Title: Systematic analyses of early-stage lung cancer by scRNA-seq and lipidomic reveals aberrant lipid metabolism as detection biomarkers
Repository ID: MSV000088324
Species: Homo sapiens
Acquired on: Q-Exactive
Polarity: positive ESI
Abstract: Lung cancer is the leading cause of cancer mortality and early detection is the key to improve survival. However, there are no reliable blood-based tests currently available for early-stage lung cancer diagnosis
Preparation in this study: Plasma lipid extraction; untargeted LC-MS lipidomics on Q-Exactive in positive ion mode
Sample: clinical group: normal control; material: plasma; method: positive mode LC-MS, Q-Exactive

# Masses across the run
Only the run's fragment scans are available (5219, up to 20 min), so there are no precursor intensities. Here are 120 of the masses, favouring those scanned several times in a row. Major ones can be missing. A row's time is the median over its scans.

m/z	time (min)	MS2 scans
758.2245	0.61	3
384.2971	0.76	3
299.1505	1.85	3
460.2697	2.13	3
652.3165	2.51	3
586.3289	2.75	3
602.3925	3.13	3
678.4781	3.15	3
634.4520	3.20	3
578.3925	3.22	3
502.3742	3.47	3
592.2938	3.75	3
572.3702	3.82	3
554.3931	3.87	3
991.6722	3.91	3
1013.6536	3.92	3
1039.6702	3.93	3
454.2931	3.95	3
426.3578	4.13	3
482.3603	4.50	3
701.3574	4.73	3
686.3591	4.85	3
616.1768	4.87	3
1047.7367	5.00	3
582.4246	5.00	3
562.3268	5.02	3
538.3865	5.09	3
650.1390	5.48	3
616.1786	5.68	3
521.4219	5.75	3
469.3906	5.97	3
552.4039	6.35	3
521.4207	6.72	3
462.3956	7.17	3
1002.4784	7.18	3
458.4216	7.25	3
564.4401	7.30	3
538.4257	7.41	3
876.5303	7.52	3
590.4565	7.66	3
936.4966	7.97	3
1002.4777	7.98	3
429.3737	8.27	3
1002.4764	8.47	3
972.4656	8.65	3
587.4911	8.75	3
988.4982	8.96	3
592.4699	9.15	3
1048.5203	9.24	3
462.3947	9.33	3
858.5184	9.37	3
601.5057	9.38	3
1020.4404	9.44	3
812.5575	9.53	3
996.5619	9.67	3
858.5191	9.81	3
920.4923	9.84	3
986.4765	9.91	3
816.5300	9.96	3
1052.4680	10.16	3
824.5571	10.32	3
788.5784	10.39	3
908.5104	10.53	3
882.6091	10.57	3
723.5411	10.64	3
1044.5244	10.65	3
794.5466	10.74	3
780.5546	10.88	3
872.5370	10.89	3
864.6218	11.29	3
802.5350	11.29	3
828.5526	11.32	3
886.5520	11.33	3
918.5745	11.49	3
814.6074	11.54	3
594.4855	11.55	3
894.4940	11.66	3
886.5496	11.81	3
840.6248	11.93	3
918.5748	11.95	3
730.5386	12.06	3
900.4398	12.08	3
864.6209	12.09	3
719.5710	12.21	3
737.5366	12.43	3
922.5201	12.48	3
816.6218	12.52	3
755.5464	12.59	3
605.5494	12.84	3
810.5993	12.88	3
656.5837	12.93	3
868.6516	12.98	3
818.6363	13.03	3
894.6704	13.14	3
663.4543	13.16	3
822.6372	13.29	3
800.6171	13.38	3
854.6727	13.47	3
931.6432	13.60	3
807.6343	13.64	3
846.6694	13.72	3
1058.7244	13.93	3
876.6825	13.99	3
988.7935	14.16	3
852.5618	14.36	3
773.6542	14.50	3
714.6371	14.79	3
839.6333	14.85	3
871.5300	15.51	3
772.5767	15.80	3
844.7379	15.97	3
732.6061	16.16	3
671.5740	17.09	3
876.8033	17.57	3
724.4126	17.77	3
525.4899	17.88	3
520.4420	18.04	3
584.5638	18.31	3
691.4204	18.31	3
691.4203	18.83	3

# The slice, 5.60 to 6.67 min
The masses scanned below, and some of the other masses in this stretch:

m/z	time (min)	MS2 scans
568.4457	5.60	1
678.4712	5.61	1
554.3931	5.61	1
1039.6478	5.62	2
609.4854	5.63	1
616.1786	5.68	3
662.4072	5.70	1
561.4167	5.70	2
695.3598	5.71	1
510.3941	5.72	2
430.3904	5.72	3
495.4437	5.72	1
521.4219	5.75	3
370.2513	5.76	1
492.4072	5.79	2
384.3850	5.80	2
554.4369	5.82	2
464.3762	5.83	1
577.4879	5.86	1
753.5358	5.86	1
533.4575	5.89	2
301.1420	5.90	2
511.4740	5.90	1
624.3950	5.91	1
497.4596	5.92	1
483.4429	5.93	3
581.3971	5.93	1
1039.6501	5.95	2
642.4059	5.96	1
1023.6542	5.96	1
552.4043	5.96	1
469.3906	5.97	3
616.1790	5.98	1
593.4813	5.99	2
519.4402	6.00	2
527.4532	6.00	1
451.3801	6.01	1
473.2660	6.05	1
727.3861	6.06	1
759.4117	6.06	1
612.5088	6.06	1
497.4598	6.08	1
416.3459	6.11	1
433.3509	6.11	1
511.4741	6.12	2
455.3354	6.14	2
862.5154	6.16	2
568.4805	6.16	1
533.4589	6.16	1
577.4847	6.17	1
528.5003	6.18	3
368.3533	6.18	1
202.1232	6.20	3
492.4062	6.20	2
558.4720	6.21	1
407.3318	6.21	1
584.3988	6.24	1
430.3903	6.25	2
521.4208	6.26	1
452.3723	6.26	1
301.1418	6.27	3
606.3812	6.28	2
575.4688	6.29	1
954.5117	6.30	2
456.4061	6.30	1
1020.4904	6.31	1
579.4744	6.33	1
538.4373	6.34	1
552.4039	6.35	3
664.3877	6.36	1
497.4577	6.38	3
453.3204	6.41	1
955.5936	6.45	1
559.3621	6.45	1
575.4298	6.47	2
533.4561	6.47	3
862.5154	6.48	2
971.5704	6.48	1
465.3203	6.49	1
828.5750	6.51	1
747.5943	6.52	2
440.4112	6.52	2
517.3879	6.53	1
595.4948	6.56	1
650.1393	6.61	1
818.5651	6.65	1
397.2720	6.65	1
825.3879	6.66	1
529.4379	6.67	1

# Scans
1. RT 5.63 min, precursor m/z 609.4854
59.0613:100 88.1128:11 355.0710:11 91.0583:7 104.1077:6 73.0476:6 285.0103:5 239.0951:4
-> Small ions: 104.1077 C5H14NO+, 88.1128 C5H14N+, 59.0613 C2H7N2+.

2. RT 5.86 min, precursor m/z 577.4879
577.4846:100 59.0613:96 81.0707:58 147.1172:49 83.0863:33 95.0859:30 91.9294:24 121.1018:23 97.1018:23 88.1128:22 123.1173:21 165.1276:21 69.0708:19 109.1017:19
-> Best ion formula, uncertain: C36H65O5+. This spectrum alone may not be enough to confirm it. Estimated probability 0.63.
Assigned peaks: 69.0708 C5H9+; 81.0707 C6H9+; 83.0863 C6H11+; 95.0859 C7H11+; 97.1018 C7H13+; 109.1017 C8H13+; 121.1018 C9H13+; 123.1173 C9H15+; 147.1172 C11H15+; 165.1276 C11H17O+; 577.4846 C36H65O5+ (precursor)

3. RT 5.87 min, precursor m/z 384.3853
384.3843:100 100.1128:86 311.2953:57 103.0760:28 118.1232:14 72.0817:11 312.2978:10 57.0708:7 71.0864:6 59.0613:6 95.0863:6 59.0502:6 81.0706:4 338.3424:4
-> Tentatively Diethylaminoethyl stearate, CCCCCCCCCCCCCCCCCC(=O)OCCN(CC)CC or a related isomer (C24H49NO2, [M+H]+). Estimated probability 0.59. Class: Fatty Acyls.
Assigned peaks: 57.0708 C4H9+; 59.0502 C3H7O+; 71.0864 C5H11+; 72.0817 C4H10N+; 81.0706 C6H9+; 95.0863 C7H11+; 100.1128 C6H14N+; 103.0760 C5H11O2+; 118.1232 C6H16NO+; 311.2953 C20H39O2+ loss of C4H11N; 338.3424 C22H44NO+ loss of C2H6O; 384.3843 C24H50NO2+ (precursor)

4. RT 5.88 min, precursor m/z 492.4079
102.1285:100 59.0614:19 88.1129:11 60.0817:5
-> Best ion formula, uncertain: C30H54NO4+. Estimated probability 0.65.
Assigned peaks: 60.0817 C3H10N+; 88.1129 C5H14N+; 102.1285 C6H16N+

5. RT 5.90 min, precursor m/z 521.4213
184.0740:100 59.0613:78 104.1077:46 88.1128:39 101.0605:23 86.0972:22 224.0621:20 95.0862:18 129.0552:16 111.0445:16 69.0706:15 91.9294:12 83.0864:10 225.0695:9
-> Small ions: 104.1077 C5H14NO+, 95.0862 C7H11+, 88.1128 C5H14N+, 86.0972 C5H12N+, 83.0864 C6H11+, 69.0706 C5H9+, 59.0613 C2H7N2+. Possible markers: 104.1077 (choline).

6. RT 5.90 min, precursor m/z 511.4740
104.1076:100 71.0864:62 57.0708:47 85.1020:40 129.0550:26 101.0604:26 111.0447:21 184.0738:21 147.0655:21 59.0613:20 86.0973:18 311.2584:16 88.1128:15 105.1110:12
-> Small ions: 104.1076 C5H14NO+, 88.1128 C5H14N+, 86.0973 C5H12N+, 85.1020 C6H13+, 71.0864 C5H11+, 59.0613 C2H7N2+, 57.0708 C4H9+. Possible markers: 104.1076 (choline).

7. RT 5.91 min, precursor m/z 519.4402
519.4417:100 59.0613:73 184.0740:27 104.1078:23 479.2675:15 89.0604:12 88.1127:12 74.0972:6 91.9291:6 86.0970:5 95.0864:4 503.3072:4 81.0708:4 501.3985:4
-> Small ions: 104.1078 C5H14NO+, 95.0864 C7H11+, 89.0604 C4H9O2+, 88.1127 C5H14N+, 86.0970 C5H12N+, 81.0708 C6H9+, 74.0972 C4H12N+, 59.0613 C2H7N2+. Possible markers: 104.1078 (choline), 89.0604 (polyethylene glycol unit).

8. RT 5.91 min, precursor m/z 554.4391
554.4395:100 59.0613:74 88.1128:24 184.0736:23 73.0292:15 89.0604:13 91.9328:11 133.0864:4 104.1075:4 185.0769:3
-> Small ions: 89.0604 C4H9O2+, 88.1128 C5H14N+, 73.0292 C3H5O2+, 59.0613 C2H7N2+. Possible markers: 89.0604 (polyethylene glycol unit).

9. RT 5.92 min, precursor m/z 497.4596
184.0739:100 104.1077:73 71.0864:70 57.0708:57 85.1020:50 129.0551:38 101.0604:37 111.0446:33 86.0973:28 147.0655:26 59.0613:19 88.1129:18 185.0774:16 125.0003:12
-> Small ions: 104.1077 C5H14NO+, 88.1129 C5H14N+, 86.0973 C5H12N+, 85.1020 C6H13+, 71.0864 C5H11+, 59.0613 C2H7N2+, 57.0708 C4H9+. Possible markers: 104.1077 (choline).

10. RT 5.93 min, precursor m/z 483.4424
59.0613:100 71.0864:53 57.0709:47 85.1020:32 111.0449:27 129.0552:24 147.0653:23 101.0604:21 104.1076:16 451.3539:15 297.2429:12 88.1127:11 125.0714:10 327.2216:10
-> Likely formula C30H58O4 ([M+H]+, ion C30H59O4+). Estimated probability 0.91. Class: Fatty Acyls. A better scan would help confirm this.
Chance of each structure for C30H58O4 [M+H]+: bis(10-methylundecyl) hexanedioate, CC(C)CCCCCCCCCOC(=O)CCCCC(=O)OCCCCCCCCCC(C)C, p=15%; didodecyl hexanedioate, CCCCCCCCCCCCOC(=O)CCCCC(=O)OCCCCCCCCCCCC, p=14%; bis(2-ethyldecyl) hexanedioate, CCCCCCCCC(CC)COC(=O)CCCCC(=O)OCC(CC)CCCCCCCC, p=4%; bis(2-butyloctyl) hexanedioate, CCCCCCC(CCCC)COC(=O)CCCCC(=O)OCC(CCCC)CCCCCC, p=4%; none of these, p=63%
Assigned peaks: 57.0709 C4H9+; 71.0864 C5H11+; 85.1020 C6H13+; 101.0604 C5H9O2+; 111.0449 C6H7O2+; 129.0552 C6H9O3+; 147.0653 C6H11O4+; 297.2429 C18H33O3+

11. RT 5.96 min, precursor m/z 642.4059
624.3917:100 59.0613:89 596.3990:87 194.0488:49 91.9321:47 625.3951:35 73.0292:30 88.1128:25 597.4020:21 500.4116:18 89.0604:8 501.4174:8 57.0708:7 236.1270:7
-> Small ions: 89.0604 C4H9O2+, 88.1128 C5H14N+, 73.0292 C3H5O2+, 59.0613 C2H7N2+, 57.0708 C4H9+.

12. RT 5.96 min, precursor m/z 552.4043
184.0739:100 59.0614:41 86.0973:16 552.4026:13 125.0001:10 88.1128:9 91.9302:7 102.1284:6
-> Likely the lipid PC O-20:0 (C28H58NO7P, [M+H]+). A better scan would help confirm this. Estimated probability 0.74.
Assigned peaks: 86.0973 C5H12N+; 88.1128 C5H14N+; 102.1284 C6H16N+; 125.0001 C2H6O4P+; 552.4026 C28H59NO7P+ (precursor)

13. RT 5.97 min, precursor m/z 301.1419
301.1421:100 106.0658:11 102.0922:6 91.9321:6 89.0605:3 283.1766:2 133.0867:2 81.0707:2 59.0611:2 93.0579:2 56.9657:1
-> Small ions: 106.0658 C7H8N+, 89.0605 C4H9O2+, 81.0707 C6H9+, 59.0611 C2H7N2+. Possible markers: 89.0605 (polyethylene glycol unit).

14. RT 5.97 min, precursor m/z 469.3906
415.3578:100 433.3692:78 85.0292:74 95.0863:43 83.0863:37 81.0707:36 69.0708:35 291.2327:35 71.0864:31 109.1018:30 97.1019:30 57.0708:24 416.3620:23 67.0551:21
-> Best ion formula, uncertain: C28H53O5+. A better scan would help confirm this. Estimated probability 0.72.
Assigned peaks: 57.0708 C4H9+; 67.0551 C5H7+; 69.0708 C5H9+; 71.0864 C5H11+; 81.0707 C6H9+; 83.0863 C6H11+; 85.0292 C4H5O2+; 95.0863 C7H11+; 97.1019 C7H13+; 109.1018 C8H13+; 415.3578 C28H47O2+ loss of 3 H2O; 433.3692 C28H49O3+ loss of 2 H2O

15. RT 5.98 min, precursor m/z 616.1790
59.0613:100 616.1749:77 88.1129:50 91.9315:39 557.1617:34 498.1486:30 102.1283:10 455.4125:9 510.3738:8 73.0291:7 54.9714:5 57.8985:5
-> Small ions: 102.1283 C6H16N+, 88.1129 C5H14N+, 73.0291 C3H5O2+, 59.0613 C2H7N2+.

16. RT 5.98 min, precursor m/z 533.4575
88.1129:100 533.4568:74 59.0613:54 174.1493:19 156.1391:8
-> Best ion formula, uncertain: C32H62NaO4+. This ion alone may not settle the call. Much of the strong signal is not assigned to this ion.

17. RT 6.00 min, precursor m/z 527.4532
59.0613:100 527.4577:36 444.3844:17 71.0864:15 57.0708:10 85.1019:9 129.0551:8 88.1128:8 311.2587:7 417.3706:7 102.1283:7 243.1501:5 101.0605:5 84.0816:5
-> Ranked ion formulas (unconfirmed): C29H59N4O4+, score 0.74. Top candidate: [M+H]+ of C29H58N4O4. If C29H59N4O4+: peaks explained: 417.3706 C23H49N2O4+, 311.2587 C19H35O3+, 243.1501 C15H19N2O+, 129.0551 C6H9O3+, 102.1283 C6H16N+, 101.0605 C5H9O2+, 88.1128 C5H14N+, 85.1019 C6H13+, 84.0816 C5H10N+, 71.0864 C5H11+, 59.0613 C2H7N2+, 57.0708 C4H9+.

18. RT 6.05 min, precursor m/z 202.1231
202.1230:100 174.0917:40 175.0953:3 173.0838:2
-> [M+H]+ of C13H15NO; best candidate, uncertain: 6-ethoxy-2,4-dimethylquinoline, CCOc1ccc2nc(C)cc(C)c2c1. Estimated probability 0.67. Class: Quinolines and derivatives.
Chance of each structure for C13H15NO [M+H]+: 6-ethoxy-2,4-dimethylquinoline, CCOc1ccc2nc(C)cc(C)c2c1, p=67%; none of these, p=33%
Assigned peaks: 174.0917 C11H12NO+ loss of C2H4; 202.1230 C13H16NO+ (precursor)

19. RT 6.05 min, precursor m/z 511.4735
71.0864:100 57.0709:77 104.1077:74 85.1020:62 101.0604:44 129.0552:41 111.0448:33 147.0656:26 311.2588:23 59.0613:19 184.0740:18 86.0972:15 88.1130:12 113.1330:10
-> Small ions: 113.1330 C8H17+, 104.1077 C5H14NO+, 88.1130 C5H14N+, 86.0972 C5H12N+, 85.1020 C6H13+, 71.0864 C5H11+, 59.0613 C2H7N2+, 57.0709 C4H9+. Possible markers: 104.1077 (choline).

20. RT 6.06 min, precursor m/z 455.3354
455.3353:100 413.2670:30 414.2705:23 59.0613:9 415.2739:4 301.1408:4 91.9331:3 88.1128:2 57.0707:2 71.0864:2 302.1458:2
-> Best ion formula, uncertain: C24H48NaO6+. This ion alone may not settle the call.

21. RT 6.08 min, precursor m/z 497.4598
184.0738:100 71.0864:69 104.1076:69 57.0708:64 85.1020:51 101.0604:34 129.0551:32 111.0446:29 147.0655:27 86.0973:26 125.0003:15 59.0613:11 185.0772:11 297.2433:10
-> Small ions: 104.1076 C5H14NO+, 86.0973 C5H12N+, 85.1020 C6H13+, 71.0864 C5H11+, 59.0613 C2H7N2+, 57.0708 C4H9+. Possible markers: 104.1076 (choline).

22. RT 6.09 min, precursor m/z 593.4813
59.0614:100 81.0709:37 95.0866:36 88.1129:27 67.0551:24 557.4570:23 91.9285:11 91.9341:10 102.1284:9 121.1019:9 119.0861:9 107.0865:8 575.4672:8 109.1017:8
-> Best ion formula, uncertain: C36H65O6+. This ion alone may not settle the call.

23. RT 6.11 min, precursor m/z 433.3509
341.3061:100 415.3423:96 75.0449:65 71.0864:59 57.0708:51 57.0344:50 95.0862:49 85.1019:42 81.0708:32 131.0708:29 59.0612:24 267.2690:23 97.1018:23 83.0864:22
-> Tentatively 3-(2,3-Dihydroxypropoxy)-2-hydroxypropyl stearate, CCCCCCCCCCCCCCCCCC(=O)OCC(O)COCC(O)CO or a related isomer (C24H48O6, [M+H]+). Estimated probability 0.58. Class: Glycerolipids.
Assigned peaks: 57.0344 C3H5O+; 57.0708 C4H9+; 71.0864 C5H11+; 75.0449 C3H7O2+; 81.0708 C6H9+; 83.0864 C6H11+; 85.1019 C6H13+; 95.0862 C7H11+; 97.1018 C7H13+; 131.0708 C6H11O3+; 267.2690 C18H35O+; 341.3061 C21H41O3+ loss of C3H8O3; 415.3423 C24H47O5+ loss of H2O

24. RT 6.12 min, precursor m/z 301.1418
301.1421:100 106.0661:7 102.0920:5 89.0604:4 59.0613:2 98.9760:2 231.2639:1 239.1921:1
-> Small ions: 106.0661 C7H8N+, 89.0604 C4H9O2+, 59.0613 C2H7N2+. Possible markers: 89.0604 (polyethylene glycol unit).

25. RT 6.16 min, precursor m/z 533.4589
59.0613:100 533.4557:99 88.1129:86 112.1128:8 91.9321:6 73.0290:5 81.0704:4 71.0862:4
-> Ion formula C32H62NaO4+; adduct and structure open. This ion alone may not settle the call. Much of the strong signal is not assigned to this ion.

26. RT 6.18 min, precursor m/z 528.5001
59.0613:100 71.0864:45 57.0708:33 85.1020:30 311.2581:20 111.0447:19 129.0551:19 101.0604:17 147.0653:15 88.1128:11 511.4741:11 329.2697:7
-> Likely formula C32H62O4 ([M+NH4]+, ion C32H66NO4+). Estimated probability 0.91. Class: Fatty Acyls.
Chance of each structure for C32H62O4 [M+NH4]+: bis(11-methyldodecyl) hexanedioate, CC(C)CCCCCCCCCCOC(=O)CCCCC(=O)OCCCCCCCCCCC(C)C, p=16%; ditridecyl hexanedioate, CCCCCCCCCCCCCOC(=O)CCCCC(=O)OCCCCCCCCCCCCC, p=12%; none of these, p=72%
Assigned peaks: 57.0708 C4H9+; 71.0864 C5H11+; 85.1020 C6H13+; 101.0604 C5H9O2+; 111.0447 C6H7O2+; 129.0551 C6H9O3+; 147.0653 C6H11O4+; 329.2697 C19H37O4+; 511.4741 C32H63O4+ loss of NH3

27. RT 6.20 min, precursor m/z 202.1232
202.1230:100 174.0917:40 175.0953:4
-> [M+H]+ of C13H15NO; best candidate, uncertain: 6-ethoxy-2,4-dimethylquinoline, CCOc1ccc2nc(C)cc(C)c2c1. Estimated probability 0.67. Class: Quinolines and derivatives.
Chance of each structure for C13H15NO [M+H]+: 6-ethoxy-2,4-dimethylquinoline, CCOc1ccc2nc(C)cc(C)c2c1, p=67%; none of these, p=33%
Assigned peaks: 174.0917 C11H12NO+ loss of C2H4; 202.1230 C13H16NO+ (precursor)

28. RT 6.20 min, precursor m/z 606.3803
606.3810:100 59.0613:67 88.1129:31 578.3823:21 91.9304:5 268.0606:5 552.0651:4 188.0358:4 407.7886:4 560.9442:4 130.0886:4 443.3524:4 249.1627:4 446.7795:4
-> Small ions: 88.1129 C5H14N+, 59.0613 C2H7N2+.

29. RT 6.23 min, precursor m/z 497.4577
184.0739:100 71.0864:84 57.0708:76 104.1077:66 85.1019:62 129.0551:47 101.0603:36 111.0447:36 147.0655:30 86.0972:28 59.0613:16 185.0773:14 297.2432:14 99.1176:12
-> Small ions: 104.1077 C5H14NO+, 99.1176 C7H15+, 86.0972 C5H12N+, 85.1019 C6H13+, 71.0864 C5H11+, 59.0613 C2H7N2+, 57.0708 C4H9+. Possible markers: 104.1077 (choline).

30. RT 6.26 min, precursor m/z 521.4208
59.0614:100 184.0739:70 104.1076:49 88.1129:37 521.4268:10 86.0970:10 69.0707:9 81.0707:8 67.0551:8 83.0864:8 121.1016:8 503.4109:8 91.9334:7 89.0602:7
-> Small ions: 104.1076 C5H14NO+, 89.0602 C4H9O2+, 88.1129 C5H14N+, 86.0970 C5H12N+, 83.0864 C6H11+, 81.0707 C6H9+, 69.0707 C5H9+, 67.0551 C5H7+, 59.0614 C2H7N2+. Possible markers: 104.1076 (choline).

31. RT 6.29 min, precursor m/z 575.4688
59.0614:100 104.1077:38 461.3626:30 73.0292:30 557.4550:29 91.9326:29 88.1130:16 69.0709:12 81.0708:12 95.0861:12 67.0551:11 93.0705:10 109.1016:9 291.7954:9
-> Ranked ion formulas (unconfirmed): C32H59N6O3+, score 0.11. Small ions: 109.1016 C8H13+, 104.1077 C5H14NO+, 95.0861 C7H11+, 93.0705 C7H9+, 88.1130 C5H14N+, 81.0708 C6H9+, 73.0292 C3H5O2+, 69.0709 C5H9+, 67.0551 C5H7+, 59.0614 C2H7N2+. Possible markers: 104.1077 (choline).

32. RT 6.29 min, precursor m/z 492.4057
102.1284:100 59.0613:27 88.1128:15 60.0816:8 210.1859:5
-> Best ion formula, uncertain: C30H54NO4+. Estimated probability 0.65.
Assigned peaks: 60.0816 C3H10N+; 88.1128 C5H14N+; 102.1284 C6H16N+; 210.1859 C13H24NO+

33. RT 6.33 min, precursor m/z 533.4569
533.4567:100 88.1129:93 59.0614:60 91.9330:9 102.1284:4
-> Ion formula C32H62NaO4+; adduct and structure open. This ion alone may not settle the call. Much of the strong signal is not assigned to this ion.

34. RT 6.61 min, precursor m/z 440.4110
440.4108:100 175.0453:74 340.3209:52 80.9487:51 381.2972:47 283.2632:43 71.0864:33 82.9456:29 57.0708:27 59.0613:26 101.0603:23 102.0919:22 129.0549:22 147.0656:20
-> Likely formula C27H53NO3 ([M+H]+, ion C27H54NO3+). A better scan would help confirm this. Estimated probability 0.91.
Chance of each structure for C27H53NO3 [M+H]+: CCCCCCCCCCCCCCCC(=O)OCCN1C(C)(C)CC(O)CC1(C)C (in silico), p=18%; none of these, p=82%
Assigned peaks: 57.0708 C4H9+; 71.0864 C5H11+; 101.0603 C5H9O2+; 102.0919 C5H12NO+; 129.0549 C6H9O3+; 283.2632 C18H35O2+; 340.3209 C21H42NO2+; 440.4108 C27H54NO3+ (precursor)

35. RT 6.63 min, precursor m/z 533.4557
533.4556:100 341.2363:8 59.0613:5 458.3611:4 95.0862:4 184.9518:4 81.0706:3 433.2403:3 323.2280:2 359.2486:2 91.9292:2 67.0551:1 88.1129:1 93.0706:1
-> Ion formula C32H62NaO4+; adduct and structure open. This ion alone may not settle the call.

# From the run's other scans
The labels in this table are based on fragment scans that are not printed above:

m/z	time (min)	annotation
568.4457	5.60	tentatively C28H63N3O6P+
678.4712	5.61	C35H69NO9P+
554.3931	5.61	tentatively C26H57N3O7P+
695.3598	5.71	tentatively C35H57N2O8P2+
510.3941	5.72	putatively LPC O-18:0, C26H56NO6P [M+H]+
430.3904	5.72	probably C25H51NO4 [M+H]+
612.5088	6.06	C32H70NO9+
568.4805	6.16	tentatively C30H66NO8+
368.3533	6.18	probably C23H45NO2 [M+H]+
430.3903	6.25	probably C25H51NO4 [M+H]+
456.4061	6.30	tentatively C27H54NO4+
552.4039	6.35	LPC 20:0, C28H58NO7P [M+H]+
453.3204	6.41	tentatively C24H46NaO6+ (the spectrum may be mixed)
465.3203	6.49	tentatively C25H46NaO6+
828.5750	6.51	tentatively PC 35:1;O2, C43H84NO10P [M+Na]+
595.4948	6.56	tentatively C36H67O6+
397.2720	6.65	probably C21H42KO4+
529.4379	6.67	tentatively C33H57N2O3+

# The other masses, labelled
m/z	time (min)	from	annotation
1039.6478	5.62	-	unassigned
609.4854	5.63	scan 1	unassigned
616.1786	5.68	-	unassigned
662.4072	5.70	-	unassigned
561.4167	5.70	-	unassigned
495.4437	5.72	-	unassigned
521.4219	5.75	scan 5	unassigned
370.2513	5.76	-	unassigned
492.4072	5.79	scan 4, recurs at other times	tentatively C30H54NO4+ (perhaps background, or a peak's tail)
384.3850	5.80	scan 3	tentatively Diethylaminoethyl stearate or an isomer, C24H49NO2 [M+H]+, usually a lab contaminant
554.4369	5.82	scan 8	unassigned
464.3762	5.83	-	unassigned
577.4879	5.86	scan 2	tentatively C36H65O5+
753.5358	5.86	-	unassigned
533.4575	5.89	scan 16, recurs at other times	tentatively C32H62NaO4+ (the spectrum may be mixed) (perhaps background, or a peak's tail)
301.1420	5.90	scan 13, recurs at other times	unassigned (perhaps background, or a peak's tail)
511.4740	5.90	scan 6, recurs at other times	unassigned (perhaps background, or a peak's tail)
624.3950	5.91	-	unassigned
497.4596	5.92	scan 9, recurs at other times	unassigned (perhaps background, or a peak's tail)
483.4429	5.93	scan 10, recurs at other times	probably C30H58O4 [M+H]+ (perhaps background, or a peak's tail)
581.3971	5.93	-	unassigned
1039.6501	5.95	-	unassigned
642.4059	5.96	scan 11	unassigned
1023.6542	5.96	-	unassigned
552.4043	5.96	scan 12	likely PC O-20:0, C28H58NO7P [M+H]+
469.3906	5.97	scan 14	tentatively C28H53O5+
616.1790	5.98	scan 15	unassigned
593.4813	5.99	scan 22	tentatively C36H65O6+
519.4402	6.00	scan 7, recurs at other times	unassigned (perhaps background, or a peak's tail)
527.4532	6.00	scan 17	unassigned
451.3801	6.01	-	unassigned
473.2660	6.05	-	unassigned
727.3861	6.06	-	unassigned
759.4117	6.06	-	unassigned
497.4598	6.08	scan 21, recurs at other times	unassigned (perhaps background, or a peak's tail)
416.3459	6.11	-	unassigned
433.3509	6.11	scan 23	tentatively 3-(2,3-Dihydroxypropoxy)-2-hydroxypropyl stearate or an isomer, C24H48O6 [M+H]+, usually a lab contaminant
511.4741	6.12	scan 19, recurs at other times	unassigned (perhaps background, or a peak's tail)
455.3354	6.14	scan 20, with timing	probably [M+Na]+ of the molecule that gives 433.3509 (C24H48O6), usually a lab contaminant
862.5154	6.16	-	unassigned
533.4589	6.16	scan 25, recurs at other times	probably C32H62NaO4+ (the spectrum may be mixed) (perhaps background, or a peak's tail)
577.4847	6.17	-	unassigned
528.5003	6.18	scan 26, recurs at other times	probably C32H62O4 [M+NH4]+ (perhaps background, or a peak's tail)
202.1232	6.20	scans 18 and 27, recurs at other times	tentatively 6-ethoxy-2,4-dimethylquinoline, C13H15NO [M+H]+ (perhaps background, or a peak's tail)
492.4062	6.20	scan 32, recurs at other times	tentatively C30H54NO4+ (perhaps background, or a peak's tail)
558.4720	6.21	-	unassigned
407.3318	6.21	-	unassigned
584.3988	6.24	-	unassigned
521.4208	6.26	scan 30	unassigned
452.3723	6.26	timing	probably [M+Na]+ of the molecule that gives 430.3903 (C25H51NO4)
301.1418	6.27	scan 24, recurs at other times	unassigned (perhaps background, or a peak's tail)
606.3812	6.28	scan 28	unassigned
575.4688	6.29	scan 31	unassigned
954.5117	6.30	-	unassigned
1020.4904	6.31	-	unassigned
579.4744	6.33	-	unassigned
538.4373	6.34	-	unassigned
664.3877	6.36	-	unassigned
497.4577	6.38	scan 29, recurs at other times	unassigned (perhaps background, or a peak's tail)
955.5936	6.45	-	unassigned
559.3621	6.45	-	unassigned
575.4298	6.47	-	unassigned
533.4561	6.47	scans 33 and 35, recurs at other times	probably C32H62NaO4+ (the spectrum may be mixed) (perhaps background, or a peak's tail)
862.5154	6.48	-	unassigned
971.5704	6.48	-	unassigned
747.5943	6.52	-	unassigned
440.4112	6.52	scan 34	probably C27H53NO3 [M+H]+
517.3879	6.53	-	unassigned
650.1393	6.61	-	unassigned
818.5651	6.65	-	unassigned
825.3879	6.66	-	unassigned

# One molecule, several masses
- At 6.11 min, 2 masses probably come from one molecule, tentatively 3-(2,3-Dihydroxypropoxy)-2-hydroxypropyl stearate or an isomer (C24H48O6), usually a lab contaminant: 433.3509 [M+H]+ and 455.3354 [M+Na]+.
- At 6.25 min, 2 masses probably come from one molecule, C25H51NO4: 430.3903 [M+H]+ and 452.3723 [M+Na]+.